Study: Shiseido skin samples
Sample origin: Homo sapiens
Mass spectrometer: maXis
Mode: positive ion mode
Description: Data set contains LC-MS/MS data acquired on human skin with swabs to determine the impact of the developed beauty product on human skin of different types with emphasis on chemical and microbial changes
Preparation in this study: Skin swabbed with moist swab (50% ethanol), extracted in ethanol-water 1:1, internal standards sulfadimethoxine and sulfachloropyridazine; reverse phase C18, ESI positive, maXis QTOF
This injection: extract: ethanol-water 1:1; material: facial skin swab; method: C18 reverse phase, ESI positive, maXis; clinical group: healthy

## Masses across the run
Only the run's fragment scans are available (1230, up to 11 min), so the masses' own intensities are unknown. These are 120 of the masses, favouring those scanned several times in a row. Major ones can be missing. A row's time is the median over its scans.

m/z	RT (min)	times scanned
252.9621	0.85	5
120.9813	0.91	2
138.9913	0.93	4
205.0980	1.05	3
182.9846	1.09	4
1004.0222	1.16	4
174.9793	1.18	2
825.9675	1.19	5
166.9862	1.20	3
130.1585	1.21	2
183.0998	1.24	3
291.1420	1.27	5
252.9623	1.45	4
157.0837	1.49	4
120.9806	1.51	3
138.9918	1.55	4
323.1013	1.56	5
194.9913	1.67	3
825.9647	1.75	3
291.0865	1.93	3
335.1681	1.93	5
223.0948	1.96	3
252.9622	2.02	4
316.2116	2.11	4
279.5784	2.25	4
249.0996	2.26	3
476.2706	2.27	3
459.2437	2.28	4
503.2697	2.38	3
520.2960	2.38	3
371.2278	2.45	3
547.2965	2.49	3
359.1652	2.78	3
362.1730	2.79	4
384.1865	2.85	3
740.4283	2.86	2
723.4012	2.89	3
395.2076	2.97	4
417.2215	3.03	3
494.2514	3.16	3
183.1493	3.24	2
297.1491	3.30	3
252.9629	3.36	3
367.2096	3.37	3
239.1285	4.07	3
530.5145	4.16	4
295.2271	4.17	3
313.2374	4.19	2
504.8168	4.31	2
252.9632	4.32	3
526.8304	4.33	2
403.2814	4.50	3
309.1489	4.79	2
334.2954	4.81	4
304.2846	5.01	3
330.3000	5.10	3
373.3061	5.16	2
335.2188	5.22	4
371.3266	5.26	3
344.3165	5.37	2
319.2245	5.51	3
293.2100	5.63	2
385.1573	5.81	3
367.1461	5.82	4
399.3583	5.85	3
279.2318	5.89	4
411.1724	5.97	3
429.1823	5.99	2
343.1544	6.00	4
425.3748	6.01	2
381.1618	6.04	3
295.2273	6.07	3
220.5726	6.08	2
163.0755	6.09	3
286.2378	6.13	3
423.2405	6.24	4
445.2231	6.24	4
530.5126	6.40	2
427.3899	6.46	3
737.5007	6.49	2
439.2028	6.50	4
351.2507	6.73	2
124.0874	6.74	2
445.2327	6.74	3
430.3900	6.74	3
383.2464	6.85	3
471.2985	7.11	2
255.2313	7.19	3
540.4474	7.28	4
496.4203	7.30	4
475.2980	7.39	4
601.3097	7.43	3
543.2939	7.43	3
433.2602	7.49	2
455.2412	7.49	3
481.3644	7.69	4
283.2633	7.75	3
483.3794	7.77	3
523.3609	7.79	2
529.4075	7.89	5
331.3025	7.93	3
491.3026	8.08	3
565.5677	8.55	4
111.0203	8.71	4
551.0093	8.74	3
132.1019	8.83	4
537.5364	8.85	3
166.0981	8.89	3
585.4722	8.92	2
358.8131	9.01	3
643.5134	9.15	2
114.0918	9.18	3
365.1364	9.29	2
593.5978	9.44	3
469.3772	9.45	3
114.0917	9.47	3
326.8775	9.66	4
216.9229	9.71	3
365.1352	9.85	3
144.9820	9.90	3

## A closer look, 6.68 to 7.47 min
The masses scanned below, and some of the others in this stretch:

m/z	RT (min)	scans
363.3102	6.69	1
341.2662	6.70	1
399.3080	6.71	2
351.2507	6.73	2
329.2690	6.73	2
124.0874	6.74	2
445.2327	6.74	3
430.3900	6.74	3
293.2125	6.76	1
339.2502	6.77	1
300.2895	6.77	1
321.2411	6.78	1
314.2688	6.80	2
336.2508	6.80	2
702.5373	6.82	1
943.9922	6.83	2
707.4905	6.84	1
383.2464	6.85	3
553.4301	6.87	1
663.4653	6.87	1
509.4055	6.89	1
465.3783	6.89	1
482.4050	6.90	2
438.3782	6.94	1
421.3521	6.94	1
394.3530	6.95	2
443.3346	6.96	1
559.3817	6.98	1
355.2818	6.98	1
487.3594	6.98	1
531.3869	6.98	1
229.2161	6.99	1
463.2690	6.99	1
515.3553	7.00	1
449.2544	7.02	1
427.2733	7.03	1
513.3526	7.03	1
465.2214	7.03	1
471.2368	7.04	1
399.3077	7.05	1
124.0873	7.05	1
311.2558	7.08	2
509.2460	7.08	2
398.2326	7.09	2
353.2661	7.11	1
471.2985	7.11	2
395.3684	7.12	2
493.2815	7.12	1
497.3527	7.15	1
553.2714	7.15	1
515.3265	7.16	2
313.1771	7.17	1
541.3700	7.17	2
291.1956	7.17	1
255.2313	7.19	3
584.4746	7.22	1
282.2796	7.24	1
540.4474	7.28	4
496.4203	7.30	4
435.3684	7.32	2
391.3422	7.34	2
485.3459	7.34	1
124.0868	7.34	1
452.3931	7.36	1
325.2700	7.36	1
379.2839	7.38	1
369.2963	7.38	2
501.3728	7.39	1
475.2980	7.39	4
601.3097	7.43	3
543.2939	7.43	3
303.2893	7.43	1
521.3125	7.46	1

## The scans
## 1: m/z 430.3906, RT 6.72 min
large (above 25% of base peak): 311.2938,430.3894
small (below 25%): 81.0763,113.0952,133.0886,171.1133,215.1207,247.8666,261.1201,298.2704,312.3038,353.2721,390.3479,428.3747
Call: Tentatively bis(2-hydroxyethyl)-methyl-(2-octadecanoyloxyethyl)azanium, CCCCCCCCCCCCCCCCCC(=O)OCC[N+](C)(CCO)CCO or a related isomer (C25H52NO4, [M]+). A better scan would help confirm this. (p = 0.56).
Annotated peaks: m/z 430.3894 precursor; m/z 311.2938 C20H39O2+; m/z 113.0952 C7H13O+

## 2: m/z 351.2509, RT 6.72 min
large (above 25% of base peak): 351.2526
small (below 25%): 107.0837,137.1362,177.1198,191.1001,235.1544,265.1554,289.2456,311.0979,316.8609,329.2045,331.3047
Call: The ion is C19H36NaO4+. This ion alone may not settle the call.

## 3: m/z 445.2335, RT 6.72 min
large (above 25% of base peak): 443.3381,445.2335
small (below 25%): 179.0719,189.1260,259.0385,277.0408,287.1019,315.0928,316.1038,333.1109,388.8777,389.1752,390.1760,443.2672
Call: The ion is C20H39NaO7P+. This ion alone may not settle the call.

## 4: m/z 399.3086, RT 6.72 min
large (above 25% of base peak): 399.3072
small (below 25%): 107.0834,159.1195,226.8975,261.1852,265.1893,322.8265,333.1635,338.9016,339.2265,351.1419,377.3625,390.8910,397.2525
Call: Tentative composition C21H44NaO5+. This ion alone may not settle the call.

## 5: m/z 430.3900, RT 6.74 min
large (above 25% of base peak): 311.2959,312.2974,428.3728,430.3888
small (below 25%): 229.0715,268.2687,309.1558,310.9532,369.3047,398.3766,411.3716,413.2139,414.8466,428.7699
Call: Tentative composition C25H52NO4+. A better scan would help confirm this. (p = 0.81).
Annotated peaks: m/z 430.3888 precursor; m/z 311.2959 C20H39O2+

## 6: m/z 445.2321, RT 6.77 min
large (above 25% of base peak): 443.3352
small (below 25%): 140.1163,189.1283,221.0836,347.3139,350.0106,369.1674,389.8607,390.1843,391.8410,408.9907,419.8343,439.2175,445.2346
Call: Tentative composition C20H39NaO7P+. A better scan would help confirm this. Some main peaks are unassigned, so the spectrum may be mixed.

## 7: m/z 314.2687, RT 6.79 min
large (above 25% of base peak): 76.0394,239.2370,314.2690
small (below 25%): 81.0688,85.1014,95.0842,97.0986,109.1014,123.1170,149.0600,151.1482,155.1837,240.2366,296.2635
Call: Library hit: N-palmitoylglycine; C18H35NO3; [M+H]+; CCCCCCCCCCCCCCCC(=O)NCC(=O)O. Chain, branch and double-bond positions are not determined.
Annotated peaks: m/z 314.2690 precursor; m/z 239.2370 C16H31O+; m/z 151.1482 C11H19+; m/z 123.1170 C9H15+; m/z 109.1014 C8H13+; m/z 95.0842 C7H11+; m/z 85.1014 C6H13+; m/z 81.0688 C6H9+; m/z 76.0394 C2H6NO2+

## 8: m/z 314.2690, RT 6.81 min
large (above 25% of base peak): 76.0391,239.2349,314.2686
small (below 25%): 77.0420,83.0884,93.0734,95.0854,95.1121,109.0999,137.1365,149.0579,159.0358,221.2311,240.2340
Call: N-palmitoylglycine, CCCCCCCCCCCCCCCC(=O)NCC(=O)O or a close isomer (C18H35NO3, [M+H]+). (p = 0.95). Likely class: Carboxylic acids and derivatives.
Annotated peaks: m/z 314.2686 precursor; m/z 240.2340 C15H30NO+; m/z 239.2349 C16H31O+; m/z 109.0999 C8H13+; m/z 95.0854 C7H11+; m/z 76.0391 C2H6NO2+

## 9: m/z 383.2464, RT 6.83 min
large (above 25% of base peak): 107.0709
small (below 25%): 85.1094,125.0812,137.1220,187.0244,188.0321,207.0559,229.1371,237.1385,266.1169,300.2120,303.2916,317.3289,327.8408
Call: Likely 2-(2-tetradecoxyethoxy)ethyl hydrogen sulfate, CCCCCCCCCCCCCCOCCOCCOS(=O)(=O)O or a close isomer (C18H38O6S, [M+H]+). (p = 0.70). Likely class: Organic sulfuric acids and derivatives. A better scan would help confirm this.
Annotated peaks: m/z 303.2916 C18H39O3+; m/z 107.0709 C4H11O3+

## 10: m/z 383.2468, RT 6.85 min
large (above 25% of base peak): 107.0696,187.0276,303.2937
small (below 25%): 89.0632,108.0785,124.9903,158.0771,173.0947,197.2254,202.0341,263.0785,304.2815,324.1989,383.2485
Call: Likely formula C18H38O6S ([M+H]+, ion C18H39O6S+). This ion alone may not settle the call. (p = 0.81).
Annotated peaks: m/z 383.2485 precursor; m/z 197.2254 C14H29+; m/z 187.0276 C4H11O6S+; m/z 173.0947 C12H13O+; m/z 124.9903 C2H5O4S+; m/z 107.0696 C4H11O3+

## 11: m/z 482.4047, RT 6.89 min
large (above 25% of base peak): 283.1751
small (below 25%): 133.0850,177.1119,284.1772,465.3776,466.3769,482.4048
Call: Likely formula C25H52O7 ([M+NH4]+, ion C25H56NO7+). (p = 0.97). Likely class: Organooxygen compounds.
Annotated peaks: m/z 482.4048 precursor; m/z 465.3776 C25H53O7+; m/z 283.1751 C12H27O7+

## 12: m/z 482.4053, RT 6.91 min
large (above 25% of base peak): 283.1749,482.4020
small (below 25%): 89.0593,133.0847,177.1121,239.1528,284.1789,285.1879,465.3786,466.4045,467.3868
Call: Likely formula C25H52O7 ([M+NH4]+, ion C25H56NO7+). (p = 0.96). Likely class: Organooxygen compounds.
Annotated peaks: m/z 482.4020 precursor; m/z 465.3786 C25H53O7+; m/z 283.1749 C12H27O7+

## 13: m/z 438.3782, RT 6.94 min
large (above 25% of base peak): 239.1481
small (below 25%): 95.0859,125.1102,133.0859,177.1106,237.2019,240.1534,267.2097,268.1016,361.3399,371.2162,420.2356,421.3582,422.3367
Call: The ion is C23H52NO6+. This ion alone may not settle the call. (p = 0.92).
Annotated peaks: m/z 239.1481 C10H23O6+; m/z 95.0859 C7H11+

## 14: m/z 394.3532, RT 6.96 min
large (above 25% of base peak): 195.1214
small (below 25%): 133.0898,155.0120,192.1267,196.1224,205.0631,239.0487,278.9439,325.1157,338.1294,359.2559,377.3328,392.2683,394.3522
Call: Tentatively 2-[2-[2-(2-tridecan-7-yloxyethoxy)ethoxy]ethoxy]ethanol, CCCCCCC(CCCCCC)OCCOCCOCCOCCO or a related isomer (C21H44O5, [M+NH4]+). (p = 0.52). Likely class: Organooxygen compounds. A better scan would help confirm this.
Annotated peaks: m/z 394.3522 precursor; m/z 195.1214 C8H19O5+

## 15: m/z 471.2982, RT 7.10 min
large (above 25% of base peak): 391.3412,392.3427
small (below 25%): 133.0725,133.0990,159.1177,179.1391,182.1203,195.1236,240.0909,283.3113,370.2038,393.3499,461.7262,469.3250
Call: Tentatively CCCCCCCCCCCCCCOCCOCCOCCOCCOS(=O)(=O)O or a related isomer (C22H46O8S, [M+H]+). A better scan would help confirm this. (p = 0.66).
Annotated peaks: m/z 391.3412 C22H47O5+; m/z 195.1236 C8H19O5+; m/z 159.1177 C12H15+

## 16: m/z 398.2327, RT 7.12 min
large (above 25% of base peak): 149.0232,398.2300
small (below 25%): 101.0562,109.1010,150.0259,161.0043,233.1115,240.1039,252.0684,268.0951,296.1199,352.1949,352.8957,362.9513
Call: Tentatively Diethylamino hydroxybenzoyl hexyl benzoate, CCCCCCOC(=O)c1ccccc1C(=O)c1ccc(N(CC)CC)cc1O (C24H31NO4, [M+H]+).

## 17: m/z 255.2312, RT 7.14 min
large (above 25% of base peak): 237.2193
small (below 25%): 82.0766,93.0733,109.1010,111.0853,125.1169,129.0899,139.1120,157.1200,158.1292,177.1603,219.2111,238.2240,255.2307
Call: Likely formula C16H30O2 ([M+H]+, ion C16H31O2+). (p = 0.83).
Annotated peaks: m/z 255.2307 precursor; m/z 237.2193 C16H29O+; m/z 219.2111 C16H27+; m/z 139.1120 C9H15O+; m/z 129.0899 C7H13O2+; m/z 109.1010 C8H13+

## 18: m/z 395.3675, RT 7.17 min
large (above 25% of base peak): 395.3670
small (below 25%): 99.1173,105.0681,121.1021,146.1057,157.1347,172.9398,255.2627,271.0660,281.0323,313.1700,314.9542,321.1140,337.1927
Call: Small ions: 121.1021 C9H13+, 99.1173 C7H15+. No formula scored well. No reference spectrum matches.

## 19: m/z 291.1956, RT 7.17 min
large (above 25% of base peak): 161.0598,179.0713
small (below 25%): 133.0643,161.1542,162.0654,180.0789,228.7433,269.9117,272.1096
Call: C18H26O3, seen as [M+H]+; assigned to Octinoxate, CCCCC(CC)COC(=O)C=Cc1ccc(OC)cc1. (p = 0.99).
Annotated peaks: m/z 179.0713 C10H11O3+ (piece *OC(=O)C=Cc1ccc(OC)cc1); m/z 161.0598 C10H9O2+ (piece *C(=O)C=Cc1ccc(OC)cc1); m/z 133.0643 C9H9O+ (piece *C=Cc1ccc(OC)cc1)
Candidates for C18H26O3 [M+H]+, with the chance of each: Octinoxate, CCCCC(CC)COC(=O)C=Cc1ccc(OC)cc1 99%; none of these 1%

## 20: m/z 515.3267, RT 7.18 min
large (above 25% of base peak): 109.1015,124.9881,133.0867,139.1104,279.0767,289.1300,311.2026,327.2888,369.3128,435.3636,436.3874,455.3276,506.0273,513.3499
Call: The ion is C24H51O9S+. A better scan would help confirm this.

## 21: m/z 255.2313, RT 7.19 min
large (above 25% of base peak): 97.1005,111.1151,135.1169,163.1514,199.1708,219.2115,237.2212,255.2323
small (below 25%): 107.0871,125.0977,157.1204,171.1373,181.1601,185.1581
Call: The ion is C16H31O2+. (p = 1.00).
Annotated peaks: m/z 255.2323 precursor; m/z 237.2212 C16H29O+; m/z 219.2115 C16H27+; m/z 199.1708 C12H23O2+; m/z 181.1601 C12H21O+; m/z 171.1373 C10H19O2+; m/z 135.1169 C10H15+; m/z 125.0977 C8H13O+; m/z 111.1151 C8H15+; m/z 107.0871 C8H11+; m/z 97.1005 C7H13+
Candidates for C16H30O2 [M+H]+, with the chance of each: 5-hexadecanolide, CCCCCCCCCCCC1CCCC(=O)O1 14%; none of these 86%

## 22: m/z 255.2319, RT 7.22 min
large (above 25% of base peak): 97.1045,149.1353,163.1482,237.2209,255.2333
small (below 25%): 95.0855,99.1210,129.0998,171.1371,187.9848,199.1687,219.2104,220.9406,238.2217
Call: Likely formula C16H30O2 ([M+H]+, ion C16H31O2+). Some main peaks are unassigned, so the spectrum may be mixed.

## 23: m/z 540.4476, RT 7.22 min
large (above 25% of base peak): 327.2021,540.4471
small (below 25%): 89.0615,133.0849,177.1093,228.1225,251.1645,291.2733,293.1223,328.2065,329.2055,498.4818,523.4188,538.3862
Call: Likely formula C28H58O8 ([M+NH4]+, ion C28H62NO8+). (p = 0.82).
Annotated peaks: m/z 540.4471 precursor; m/z 523.4188 C28H59O8+; m/z 327.2021 C14H31O8+
Candidates for C28H58O8 [M+NH4]+, with the chance of each: CCCCCCCCCCCCCCOCCOCCOCCOCCOCCOCCOCCO 10%; CCCCCCCCCCCCC(C)OCCOCCOCCOCCOCCOCCOCCO (in silico) 4%; none of these 86%

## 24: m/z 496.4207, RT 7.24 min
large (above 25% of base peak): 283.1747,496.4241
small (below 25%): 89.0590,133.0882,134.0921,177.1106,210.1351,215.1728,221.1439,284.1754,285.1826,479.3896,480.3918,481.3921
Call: Likely formula C26H54O7 ([M+NH4]+, ion C26H58NO7+). (p = 0.93).
Annotated peaks: m/z 496.4241 precursor; m/z 480.3918 C25H54NO7+; m/z 283.1747 C12H27O7+
Candidates for C26H54O7 [M+NH4]+, with the chance of each: 3,6,9,12,15,18-Hexaoxadotriacontan-1-ol, CCCCCCCCCCCCCCOCCOCCOCCOCCOCCOCCO 28%; CCCCCCCCCCCCC(C)OCCOCCOCCOCCOCCOCCO (in silico) 5%; none of these 67%

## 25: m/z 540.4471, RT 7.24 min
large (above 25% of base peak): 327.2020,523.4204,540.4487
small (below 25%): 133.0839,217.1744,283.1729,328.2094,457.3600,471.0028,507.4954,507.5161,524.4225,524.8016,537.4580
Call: Tentative composition C28H62NO8+. (p = 0.58).
Annotated peaks: m/z 540.4487 precursor; m/z 523.4204 C28H59O8+; m/z 327.2020 C14H31O8+
Candidates for C28H58O8 [M+NH4]+, with the chance of each: CCCCCCCCCCCCCCOCCOCCOCCOCCOCCOCCOCCO 38%; none of these 62%

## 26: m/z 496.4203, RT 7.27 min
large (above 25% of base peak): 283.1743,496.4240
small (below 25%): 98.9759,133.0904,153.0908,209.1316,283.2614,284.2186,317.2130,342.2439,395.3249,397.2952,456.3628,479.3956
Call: Likely 3,6,9,12,15,18-Hexaoxadotriacontan-1-ol, CCCCCCCCCCCCCCOCCOCCOCCOCCOCCOCCO or a close isomer (C26H54O7, [M+NH4]+). (p = 0.71).
Annotated peaks: m/z 496.4240 precursor; m/z 479.3956 C26H55O7+; m/z 283.1743 C12H27O7+; m/z 153.0908 C9H13O2+

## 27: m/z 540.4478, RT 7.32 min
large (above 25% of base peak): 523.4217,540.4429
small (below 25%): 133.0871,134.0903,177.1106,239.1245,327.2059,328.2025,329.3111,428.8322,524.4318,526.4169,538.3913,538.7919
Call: Likely formula C28H58O8 ([M+NH4]+, ion C28H62NO8+). A better scan would help confirm this. (p = 0.84).
Annotated peaks: m/z 540.4429 precursor; m/z 523.4217 C28H59O8+
Candidates for C28H58O8 [M+NH4]+, with the chance of each: CCCCCCCCCCCCCCOCCOCCOCCOCCOCCOCCOCCO 37%; none of these 63%

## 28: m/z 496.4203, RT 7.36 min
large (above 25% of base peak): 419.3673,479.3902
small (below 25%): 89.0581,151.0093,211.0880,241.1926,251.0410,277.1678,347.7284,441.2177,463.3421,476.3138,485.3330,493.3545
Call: Tentative composition C26H58NO7+. A better scan would help confirm this. Some main peaks are unassigned, so the spectrum may be mixed.

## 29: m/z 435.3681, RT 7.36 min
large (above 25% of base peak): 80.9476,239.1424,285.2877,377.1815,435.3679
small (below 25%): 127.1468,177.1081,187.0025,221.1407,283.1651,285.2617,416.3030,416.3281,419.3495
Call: Tentative composition C24H51O6+. A better scan would help confirm this.

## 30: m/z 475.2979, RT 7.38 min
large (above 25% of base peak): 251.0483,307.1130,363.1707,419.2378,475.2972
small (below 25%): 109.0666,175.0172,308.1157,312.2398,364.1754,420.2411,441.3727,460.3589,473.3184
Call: Likely formula C28H43O4P ([M+H]+, ion C28H44O4P+). (p = 0.86).
Annotated peaks: m/z 475.2972 precursor; m/z 419.2378 C24H36O4P+; m/z 363.1707 C20H28O4P+; m/z 307.1130 C16H20O4P+; m/z 109.0666 C7H9O+

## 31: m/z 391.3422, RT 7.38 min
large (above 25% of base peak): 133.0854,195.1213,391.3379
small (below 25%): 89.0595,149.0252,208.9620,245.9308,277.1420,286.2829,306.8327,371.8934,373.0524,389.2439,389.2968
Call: Likely formula C22H46O5 ([M+H]+, ion C22H47O5+).

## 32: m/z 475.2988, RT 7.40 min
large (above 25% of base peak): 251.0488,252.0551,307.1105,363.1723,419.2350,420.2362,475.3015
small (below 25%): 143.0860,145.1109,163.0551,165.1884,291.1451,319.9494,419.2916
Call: Tentative composition C28H44O4P+. (p = 0.61).
Annotated peaks: m/z 475.3015 precursor; m/z 419.2350 C24H36O4P+; m/z 363.1723 C20H28O4P+; m/z 307.1105 C16H20O4P+; m/z 163.0551 C13H7+; m/z 143.0860 C11H11+
Candidates for C28H43O4P [M+H]+, with the chance of each: CC(C)(C)CC(C)(C)c1ccc(OP(=O)(O)Oc2ccc(C(C)(C)CC(C)(C)C)cc2)cc1 5%; bis(2,4-ditert-butylphenyl) hydrogen phosphate, CC(C)(C)c1ccc(OP(=O)(O)Oc2ccc(C(C)(C)C)cc2C(C)(C)C)c(C(C)(C)C)c1 5%; none of these 90%

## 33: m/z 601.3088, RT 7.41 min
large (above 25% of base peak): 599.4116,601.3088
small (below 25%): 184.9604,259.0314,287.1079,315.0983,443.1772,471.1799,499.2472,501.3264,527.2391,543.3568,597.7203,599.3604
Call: No formula scored well. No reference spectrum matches.

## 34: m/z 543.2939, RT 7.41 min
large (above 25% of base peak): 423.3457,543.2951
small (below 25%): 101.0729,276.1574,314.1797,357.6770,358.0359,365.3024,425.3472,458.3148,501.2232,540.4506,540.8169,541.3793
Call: Small ions: 101.0729 C4H9N2O+. No formula scored well. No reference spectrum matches.

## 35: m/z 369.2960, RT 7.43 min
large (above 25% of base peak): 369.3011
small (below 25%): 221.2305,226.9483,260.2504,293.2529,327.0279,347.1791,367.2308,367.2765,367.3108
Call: Tentative composition C22H41O4+. A better scan would help confirm this.

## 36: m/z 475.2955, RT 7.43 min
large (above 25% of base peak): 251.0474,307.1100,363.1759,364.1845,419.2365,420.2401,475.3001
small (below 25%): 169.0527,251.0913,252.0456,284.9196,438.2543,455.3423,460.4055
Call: Tentatively bis(2,4-ditert-butylphenyl) hydrogen phosphate, CC(C)(C)c1ccc(OP(=O)(O)Oc2ccc(C(C)(C)C)cc2C(C)(C)C)c(C(C)(C)C)c1 (C28H43O4P, [M+H]+). A better scan would help confirm this. (p = 0.53).
Annotated peaks: m/z 475.3001 precursor; m/z 419.2365 C24H36O4P+; m/z 363.1759 C20H28O4P+; m/z 307.1100 C16H20O4P+
Candidates for C28H43O4P [M+H]+, with the chance of each: bis(2,4-ditert-butylphenyl) hydrogen phosphate, CC(C)(C)c1ccc(OP(=O)(O)Oc2ccc(C(C)(C)C)cc2C(C)(C)C)c(C(C)(C)C)c1 53%; bis(3,5-ditert-butylphenyl) hydrogen phosphate, CC(C)(C)c1cc(OP(=O)(O)Oc2cc(C(C)(C)C)cc(C(C)(C)C)c2)cc(C(C)(C)C)c1 3%; none of these 44%

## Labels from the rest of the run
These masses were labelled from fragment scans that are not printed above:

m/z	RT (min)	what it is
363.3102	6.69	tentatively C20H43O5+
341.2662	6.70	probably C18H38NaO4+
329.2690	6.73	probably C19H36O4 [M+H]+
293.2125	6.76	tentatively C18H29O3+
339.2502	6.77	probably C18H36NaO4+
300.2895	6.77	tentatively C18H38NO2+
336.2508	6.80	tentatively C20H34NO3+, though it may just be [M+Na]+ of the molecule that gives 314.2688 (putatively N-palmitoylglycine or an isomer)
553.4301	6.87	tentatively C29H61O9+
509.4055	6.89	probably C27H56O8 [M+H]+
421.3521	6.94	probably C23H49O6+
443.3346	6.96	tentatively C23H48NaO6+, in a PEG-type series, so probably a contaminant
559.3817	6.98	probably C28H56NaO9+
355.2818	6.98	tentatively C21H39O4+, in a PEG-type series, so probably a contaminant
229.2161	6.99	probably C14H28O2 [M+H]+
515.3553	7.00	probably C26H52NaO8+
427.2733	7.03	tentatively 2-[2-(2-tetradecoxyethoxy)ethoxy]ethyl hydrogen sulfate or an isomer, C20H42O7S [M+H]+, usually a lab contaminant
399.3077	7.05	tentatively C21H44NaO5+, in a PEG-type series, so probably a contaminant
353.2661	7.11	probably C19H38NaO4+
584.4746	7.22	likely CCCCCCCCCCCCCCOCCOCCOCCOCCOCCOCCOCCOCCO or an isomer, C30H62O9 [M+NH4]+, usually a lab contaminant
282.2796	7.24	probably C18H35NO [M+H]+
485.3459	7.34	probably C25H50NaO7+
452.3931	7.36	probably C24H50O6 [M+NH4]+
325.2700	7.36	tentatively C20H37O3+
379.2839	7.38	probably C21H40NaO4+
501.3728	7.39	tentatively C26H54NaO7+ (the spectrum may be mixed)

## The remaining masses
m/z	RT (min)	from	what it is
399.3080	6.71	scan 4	tentatively C21H44NaO5+, in a PEG-type series, so probably a contaminant
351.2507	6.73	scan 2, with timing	probably [M+Na]+ of the molecule that gives 329.2690 (C19H36O4)
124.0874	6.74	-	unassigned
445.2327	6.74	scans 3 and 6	probably C20H39NaO7P+
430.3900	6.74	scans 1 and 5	tentatively bis(2-hydroxyethyl)-methyl-(2-octadecanoyloxyethyl)azanium or an isomer, C25H52NO4 [M]+, usually a lab contaminant
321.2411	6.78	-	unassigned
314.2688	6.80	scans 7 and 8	putatively N-palmitoylglycine or an isomer, C18H35NO3 [M+H]+
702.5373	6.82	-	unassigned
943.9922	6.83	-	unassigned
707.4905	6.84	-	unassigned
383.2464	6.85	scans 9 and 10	likely 2-(2-tetradecoxyethoxy)ethyl hydrogen sulfate or an isomer, C18H38O6S [M+H]+, usually a lab contaminant
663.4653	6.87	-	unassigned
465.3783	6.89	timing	probably [M+H]+ of the molecule that gives 482.4050 (C25H52O7)
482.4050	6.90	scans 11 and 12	probably C25H52O7 [M+NH4]+
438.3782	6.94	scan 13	probably C23H52NO6+
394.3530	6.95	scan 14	tentatively 2-[2-[2-(2-tridecan-7-yloxyethoxy)ethoxy]ethoxy]ethanol or an isomer, C21H44O5 [M+NH4]+, usually a lab contaminant
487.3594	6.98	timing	probably [M+Na]+ of the molecule that gives 482.4050 (C25H52O7)
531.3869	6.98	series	likely a PEG-type polymer or detergent, one of a series 44.026 Da apart in neutral mass
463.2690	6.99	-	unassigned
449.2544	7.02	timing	probably [M+Na]+ of the molecule that gives 427.2733 (C20H42O7S), usually a lab contaminant
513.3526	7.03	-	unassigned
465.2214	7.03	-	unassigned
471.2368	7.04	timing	probably [M+2Na-H]+ of the molecule that gives 427.2733 (C20H42O7S), usually a lab contaminant
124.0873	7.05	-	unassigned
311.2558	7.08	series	likely a PEG-type polymer or detergent, one of a series 44.026 Da apart in neutral mass
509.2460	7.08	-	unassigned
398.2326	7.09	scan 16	tentatively Diethylamino hydroxybenzoyl hexyl benzoate, C24H31NO4 [M+H]+
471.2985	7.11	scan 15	tentatively CCCCCCCCCCCCCCOCCOCCOCCOCCOS(=O)(=O)O or an isomer, C22H46O8S [M+H]+, usually a lab contaminant
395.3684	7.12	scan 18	unassigned
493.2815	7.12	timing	probably [M+Na]+ of the molecule that gives 471.2985 (tentatively CCCCCCCCCCCCCCOCCOCCOCCOCCOS(=O)(=O)O or an isomer), usually a lab contaminant
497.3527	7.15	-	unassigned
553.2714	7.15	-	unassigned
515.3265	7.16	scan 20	probably C24H51O9S+
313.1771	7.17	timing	probably [M+Na]+ of the molecule that gives 291.1956 (Octinoxate), usually a lab contaminant
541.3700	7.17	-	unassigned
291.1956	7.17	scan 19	Octinoxate, C18H26O3 [M+H]+, usually a lab contaminant
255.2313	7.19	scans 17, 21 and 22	probably C16H30O2 [M+H]+
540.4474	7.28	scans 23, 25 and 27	probably C28H58O8 [M+NH4]+
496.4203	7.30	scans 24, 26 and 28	likely 3,6,9,12,15,18-Hexaoxadotriacontan-1-ol or an isomer, C26H54O7 [M+NH4]+, usually a lab contaminant
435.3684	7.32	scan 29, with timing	probably [M+H]+ of the molecule that gives 452.3931 (C24H50O6)
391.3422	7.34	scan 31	probably C22H46O5 [M+H]+
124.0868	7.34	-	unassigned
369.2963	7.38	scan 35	tentatively C22H41O4+
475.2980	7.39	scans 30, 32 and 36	tentatively bis(2,4-ditert-butylphenyl) hydrogen phosphate, C28H43O4P [M+H]+, usually a lab contaminant
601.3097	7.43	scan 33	unassigned
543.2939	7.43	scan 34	unassigned
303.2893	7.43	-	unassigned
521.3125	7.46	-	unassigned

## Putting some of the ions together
- At 6.73 min, 2 masses probably come from one molecule, C19H36O4: 329.2690 [M+H]+ and 351.2507 [M+Na]+.
- At 6.90 min, 3 masses probably come from one molecule, C25H52O7: 482.4050 [M+NH4]+, 465.3783 [M+H]+ and 487.3594 [M+Na]+.
- At 7.03 min, 3 masses probably come from one molecule, tentatively 2-[2-(2-tetradecoxyethoxy)ethoxy]ethyl hydrogen sulfate or an isomer (C20H42O7S), usually a lab contaminant: 427.2733 [M+H]+, 449.2544 [M+Na]+ and 471.2368 [M+2Na-H]+.
- At 7.11 min, 2 masses probably come from one molecule, tentatively CCCCCCCCCCCCCCOCCOCCOCCOCCOS(=O)(=O)O or an isomer (C22H46O8S), usually a lab contaminant: 471.2985 [M+H]+ and 493.2815 [M+Na]+.
- At 7.17 min, 2 masses probably come from one molecule, Octinoxate (C18H26O3), usually a lab contaminant: 291.1956 [M+H]+ and 313.1771 [M+Na]+.
- At 7.36 min, 2 masses probably come from one molecule, C24H50O6: 452.3931 [M+NH4]+ and 435.3684 [M+H]+.